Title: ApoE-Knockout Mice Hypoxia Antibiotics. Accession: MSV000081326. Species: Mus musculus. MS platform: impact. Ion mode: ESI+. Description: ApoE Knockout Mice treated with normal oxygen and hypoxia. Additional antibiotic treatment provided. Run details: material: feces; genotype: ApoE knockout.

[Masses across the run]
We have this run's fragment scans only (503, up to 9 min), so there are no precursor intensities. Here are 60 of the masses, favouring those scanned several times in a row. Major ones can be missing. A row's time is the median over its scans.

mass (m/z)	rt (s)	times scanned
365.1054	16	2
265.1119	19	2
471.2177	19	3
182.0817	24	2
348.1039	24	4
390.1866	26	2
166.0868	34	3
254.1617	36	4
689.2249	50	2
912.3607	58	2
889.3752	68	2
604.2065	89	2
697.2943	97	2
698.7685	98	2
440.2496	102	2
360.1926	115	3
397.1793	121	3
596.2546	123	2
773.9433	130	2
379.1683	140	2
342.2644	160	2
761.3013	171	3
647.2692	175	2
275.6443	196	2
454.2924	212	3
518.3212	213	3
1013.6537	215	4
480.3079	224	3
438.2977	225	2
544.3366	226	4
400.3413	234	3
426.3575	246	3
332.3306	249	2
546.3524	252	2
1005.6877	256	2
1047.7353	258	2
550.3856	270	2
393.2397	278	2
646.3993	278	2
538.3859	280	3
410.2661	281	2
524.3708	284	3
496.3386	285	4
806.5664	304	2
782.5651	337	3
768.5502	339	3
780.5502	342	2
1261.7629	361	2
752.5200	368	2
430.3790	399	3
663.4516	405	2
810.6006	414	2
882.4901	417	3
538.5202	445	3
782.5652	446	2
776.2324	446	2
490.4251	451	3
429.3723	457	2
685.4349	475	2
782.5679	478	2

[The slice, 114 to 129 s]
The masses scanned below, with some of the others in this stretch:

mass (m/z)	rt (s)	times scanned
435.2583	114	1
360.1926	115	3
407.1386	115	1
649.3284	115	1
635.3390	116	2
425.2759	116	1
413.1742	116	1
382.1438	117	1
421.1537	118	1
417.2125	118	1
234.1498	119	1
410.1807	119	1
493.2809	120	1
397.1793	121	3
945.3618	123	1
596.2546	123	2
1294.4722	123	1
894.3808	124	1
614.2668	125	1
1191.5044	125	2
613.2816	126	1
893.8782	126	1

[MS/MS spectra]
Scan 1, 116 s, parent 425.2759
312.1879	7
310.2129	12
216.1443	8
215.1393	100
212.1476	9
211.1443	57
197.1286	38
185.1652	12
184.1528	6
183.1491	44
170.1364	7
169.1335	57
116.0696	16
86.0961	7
Likely formula C21H36N4O5 ([M+H]+, ion C21H37N4O5+). (p = 0.98).
Chance of each structure for C21H36N4O5 [M+H]+:
CCC(C)C(N)C(=O)N1CCCC1C(=O)NC(C(=O)N1CCCC1C(=O)O)C(C)C (in silico): 0.07
CC(C)CC(N)C(=O)N1CCCC1C(=O)NC(C(=O)N1CCCC1C(=O)O)C(C)C (in silico): 0.06
other: 0.87
Fragment ions:
215.1393 C10H19N2O3+
211.1443 C11H19N2O2+
197.1286 C10H17N2O2+
185.1652 C10H21N2O+
183.1491 C10H19N2O+
169.1335 C9H17N2O+
116.0696 C5H10NO2+
86.0961 C5H12N+

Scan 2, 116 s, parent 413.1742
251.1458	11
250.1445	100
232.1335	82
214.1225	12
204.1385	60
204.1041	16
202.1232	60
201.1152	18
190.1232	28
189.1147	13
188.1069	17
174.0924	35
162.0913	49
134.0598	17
Tentative composition C19H29N2O6S+. This scan alone may not settle the call. (p = 0.73).
Fragment ions:
250.1445 C14H20NO3+ (loss of C5H9NO3S)
232.1335 C14H18NO2+ (loss of C5H11NO4S)
214.1225 C14H16NO+ (loss of C5H13NO5S)
204.1385 C13H18NO+
204.1041 C9H18NO2S+
202.1232 C13H16NO+
201.1152 C13H15NO+•
190.1232 C12H16NO+
189.1147 C12H15NO+•
188.1069 C12H14NO+
162.0913 C10H12NO+
134.0598 C8H8NO+

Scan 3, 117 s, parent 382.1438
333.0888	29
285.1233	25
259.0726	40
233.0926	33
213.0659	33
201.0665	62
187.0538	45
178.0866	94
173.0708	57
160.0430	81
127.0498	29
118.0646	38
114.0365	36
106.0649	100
Likely formula C17H23N3O5S ([M+H]+, ion C17H24N3O5S+). This scan alone may not settle the call. (p = 0.80).
Fragment ions:
333.0888 C16H17N2O4S+
285.1233 C16H17N2O3+
259.0726 C10H15N2O4S+ (loss of C7H9NO)
233.0926 C12H13N2O3+ (loss of C5H11NO2S)
213.0659 C12H9N2O2+
201.0665 C11H9N2O2+ (loss of C6H15NO3S)
178.0866 C10H12NO2+
173.0708 C10H9N2O+
160.0430 C6H10NO2S+
127.0498 C5H7N2O2+
118.0646 C8H8N+
114.0365 C5H8NS+
106.0649 C7H8N+

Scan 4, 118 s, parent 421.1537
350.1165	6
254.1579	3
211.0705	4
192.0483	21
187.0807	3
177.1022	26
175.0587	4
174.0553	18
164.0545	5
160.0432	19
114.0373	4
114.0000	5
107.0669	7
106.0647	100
Tentatively CC(N)C(=O)NC(C(=O)NC1C(=O)N2C1SC(C)(C)C2C(=O)O)c1ccccc1 or a related isomer (C19H24N4O5S, [M+H]+). (p = 0.62). Likely class: Peptidomimetics.
Fragment ions:
350.1165 C16H20N3O4S+ (loss of C3H5NO)
211.0705 C9H11N2O4+
177.1022 C10H13N2O+
174.0553 C10H8NO2+
164.0545 C5H10NO5+
160.0432 C6H10NO2S+
114.0373 C5H8NS+
114.0000 C4H4NOS+
106.0647 C7H8N+

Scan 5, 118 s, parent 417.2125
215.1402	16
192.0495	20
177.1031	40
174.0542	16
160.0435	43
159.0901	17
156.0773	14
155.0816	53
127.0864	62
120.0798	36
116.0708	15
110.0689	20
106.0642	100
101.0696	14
Likely formula C21H28N4O5 ([M+H]+, ion C21H29N4O5+). This scan alone may not settle the call. (p = 0.74).
Chance of each structure for C21H28N4O5 [M+H]+:
NCC(=O)N1CCCC1C(=O)NC(Cc1ccccc1)C(=O)N1CCCC1C(=O)O (in silico): 0.07
NC(Cc1ccccc1)C(=O)N1CCCC1C(=O)NCC(=O)N1CCCC1C(=O)O: 0.06
other: 0.87
Fragment ions:
215.1402 C13H17N3+•
174.0542 C10H8NO2+
159.0901 C10H11N2+
155.0816 C7H11N2O2+
127.0864 C6H11N2O+
120.0798 C8H10N+
116.0708 C5H10NO2+
106.0642 C7H8N+
101.0696 C4H9N2O+

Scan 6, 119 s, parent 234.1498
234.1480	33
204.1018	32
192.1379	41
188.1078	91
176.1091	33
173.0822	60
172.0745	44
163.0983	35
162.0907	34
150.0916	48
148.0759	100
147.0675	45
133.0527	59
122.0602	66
The ion is C14H20NO2+. (p = 0.99).
Fragment ions:
234.1480 C14H20NO2+ (precursor)
204.1018 C12H14NO2+ (loss of C2H6)
192.1379 C12H18NO+ (loss of C2H2O)
173.0822 C11H11NO+•
172.0745 C11H10NO+
163.0983 C10H13NO+•
162.0907 C10H12NO+ (loss of C4H8O)
150.0916 C9H12NO+ (loss of C5H8O)
148.0759 C9H10NO+ (loss of C5H10O)
147.0675 C9H9NO+•
133.0527 C8H7NO+•
122.0602 C7H8NO+ (loss of C7H12O)

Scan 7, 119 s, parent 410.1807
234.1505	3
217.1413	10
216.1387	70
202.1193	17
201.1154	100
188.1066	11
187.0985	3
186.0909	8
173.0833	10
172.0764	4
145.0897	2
Tentative composition C20H28NO8+. This scan alone may not settle the call. (p = 0.71).
Fragment ions:
216.1387 C14H18NO+ (loss of C6H10O7)
201.1154 C13H15NO+•
188.1066 C12H14NO+
186.0909 C12H12NO+
173.0833 C11H11NO+•
172.0764 C11H10NO+

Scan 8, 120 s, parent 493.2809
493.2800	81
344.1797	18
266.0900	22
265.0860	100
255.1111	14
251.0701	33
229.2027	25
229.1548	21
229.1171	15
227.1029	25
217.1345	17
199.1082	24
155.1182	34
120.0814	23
Likely formula C28H36N4O4 ([M+H]+, ion C28H37N4O4+). This scan alone may not settle the call. (p = 0.85).
Chance of each structure for C28H36N4O4 [M+H]+:
O=C1C2c3cc(ccc3OC2c2ccc(O)cc2)C2CC(O)=NCCCN1CCCCNCCCN2: 0.22
O=C1CC2NCCCNCCCCN(CCCN1)C(=O)C=Cc1ccc(O)c(c1)Oc1ccc2cc1: 0.12
O=C1CC2NCCCNCCCCN(CCCN1)C(=O)C1c3c(cccc32)OC1c1ccc(O)cc1: 0.12
other: 0.54
Fragment ions:
493.2800 C28H37N4O4+ (precursor)
265.0860 C17H13O3+
255.1111 C15H15N2O2+
251.0701 C16H11O3+
229.2027 C11H25N4O+
229.1548 C11H21N2O3+
229.1171 C10H17N2O4+
227.1029 C10H15N2O4+
199.1082 C9H15N2O3+
155.1182 C8H15N2O+
120.0814 C8H10N+

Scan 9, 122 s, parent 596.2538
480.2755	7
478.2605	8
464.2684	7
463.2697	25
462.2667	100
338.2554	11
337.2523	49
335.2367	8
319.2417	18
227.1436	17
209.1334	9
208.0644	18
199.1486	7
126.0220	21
Tentatively 3-Sulfocholyltaurine, CC(CCC(=O)NCCS(=O)(=O)O)C1CCC2C3C(O)CC4CC(OS(=O)(=O)O)CCC4(C)C3CC(O)C12C or a related isomer (C26H45NO10S2, [M+H]+). (p = 0.52).
Chance of each structure for C26H45NO10S2 [M+H]+:
3-Sulfocholyltaurine, CC(CCC(=O)NCCS(=O)(=O)O)C1CCC2C3C(O)CC4CC(OS(=O)(=O)O)CCC4(C)C3CC(O)C12C: 0.40
CC(CCC(=O)NCCS(=O)(=O)O)C1CCC2C3C(OS(=O)(=O)O)CC4CC(O)CCC4(C)C3CC(O)C12C: 0.13
CC(CCC(=O)NCCS(=O)(=O)O)C1CCC2C3C(OS(=O)(=O)O)C(O)C4CC(O)CCC4(C)C3CCC12C: 0.06
other: 0.41
Fragment ions:
478.2605 C22H40NO10+ (loss of C4H6S2)
337.2523 C24H33O+
335.2367 C24H31O+
319.2417 C24H31+
227.1436 C16H19O+
208.0644 C7H14NO4S+
199.1486 C15H19+
126.0220 C2H8NO3S+

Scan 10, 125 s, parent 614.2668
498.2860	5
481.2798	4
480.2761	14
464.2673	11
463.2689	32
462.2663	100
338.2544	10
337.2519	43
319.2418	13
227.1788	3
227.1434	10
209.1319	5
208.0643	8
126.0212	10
Tentative composition C26H48NO11S2+. Another ion of the same compound would help confirm this. (p = 0.84).
Fragment ions:
498.2860 C22H44NO11+ (loss of C4H4S2)
480.2761 C22H42NO10+ (loss of C4H6OS2)
464.2673 C22H42NO7S+ (loss of C4H6O4S)
337.2519 C24H33O+
319.2418 C24H31+
227.1434 C16H19O+
209.1319 C16H17+
208.0643 C7H14NO4S+
126.0212 C2H8NO3S+

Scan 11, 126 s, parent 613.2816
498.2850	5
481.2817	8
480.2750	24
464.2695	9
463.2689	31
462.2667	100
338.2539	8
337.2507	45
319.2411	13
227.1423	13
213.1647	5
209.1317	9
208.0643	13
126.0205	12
Comes out with scan 9, and together they fit one molecule, C26H45NO10S2, as [M+H]+ there and [M+NH4]+ here. Tentatively 3-Sulfocholyltaurine, CC(CCC(=O)NCCS(=O)(=O)O)C1CCC2C3C(O)CC4CC(OS(=O)(=O)O)CCC4(C)C3CC(O)C12C or a related isomer (C26H45NO10S2, [M+NH4]+). (p = 0.52).
Chance of each structure for C26H45NO10S2 [M+NH4]+:
3-Sulfocholyltaurine, CC(CCC(=O)NCCS(=O)(=O)O)C1CCC2C3C(O)CC4CC(OS(=O)(=O)O)CCC4(C)C3CC(O)C12C: 0.28
CC(CCC(=O)NCCS(=O)(=O)O)C1CCC2C3C(OS(=O)(=O)O)CC4CC(O)CCC4(C)C3CC(O)C12C: 0.14
CC(CCC(=O)NCCS(=O)(=O)O)C1CCC2C3C(O)CC4CC(O)CCC4(C)C3CC(OS(=O)(=O)O)C12C (in silico): 0.03
other: 0.55
Fragment ions:
481.2817 C23H45O8S+ (loss of C3H4N2O2S)
227.1423 C16H19O+
208.0643 C7H14NO4S+

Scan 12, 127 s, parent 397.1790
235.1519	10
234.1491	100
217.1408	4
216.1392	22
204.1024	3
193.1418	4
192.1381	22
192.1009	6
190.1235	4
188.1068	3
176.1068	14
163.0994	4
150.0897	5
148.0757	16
Tentative composition C19H29N2O5S+. (p = 0.56).
Fragment ions:
234.1491 C14H20NO2+ (loss of C5H9NO3S)
192.1381 C12H18NO+
192.1009 C11H14NO2+
176.1068 C11H14NO+
148.0757 C9H10NO+

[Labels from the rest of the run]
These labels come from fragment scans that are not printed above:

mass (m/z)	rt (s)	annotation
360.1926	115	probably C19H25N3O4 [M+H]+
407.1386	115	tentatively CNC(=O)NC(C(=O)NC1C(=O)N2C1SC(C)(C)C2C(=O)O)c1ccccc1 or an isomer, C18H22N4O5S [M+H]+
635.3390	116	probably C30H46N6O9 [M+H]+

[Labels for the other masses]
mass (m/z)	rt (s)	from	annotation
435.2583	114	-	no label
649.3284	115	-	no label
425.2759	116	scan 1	probably C21H36N4O5 [M+H]+
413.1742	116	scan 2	tentatively C19H29N2O6S+
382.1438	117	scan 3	probably C17H23N3O5S [M+H]+
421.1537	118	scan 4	tentatively CC(N)C(=O)NC(C(=O)NC1C(=O)N2C1SC(C)(C)C2C(=O)O)c1ccccc1 or an isomer, C19H24N4O5S [M+H]+
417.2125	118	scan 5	probably C21H28N4O5 [M+H]+
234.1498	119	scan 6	C14H20NO2+
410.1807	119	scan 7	tentatively C20H28NO8+
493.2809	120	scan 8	probably C28H36N4O4 [M+H]+
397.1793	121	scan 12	tentatively C19H29N2O5S+
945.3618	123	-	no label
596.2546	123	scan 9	tentatively 3-Sulfocholyltaurine or an isomer, C26H45NO10S2 [M+H]+
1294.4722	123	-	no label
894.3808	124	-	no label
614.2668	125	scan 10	tentatively C26H48NO11S2+
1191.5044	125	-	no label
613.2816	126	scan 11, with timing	probably [M+NH4]+ of the molecule that gives 596.2546 (tentatively 3-Sulfocholyltaurine or an isomer)
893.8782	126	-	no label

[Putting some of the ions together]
- At 123 s, 2 masses probably come from one molecule, tentatively 3-Sulfocholyltaurine or an isomer (C26H45NO10S2): 596.2546 [M+H]+ and 613.2816 [M+NH4]+.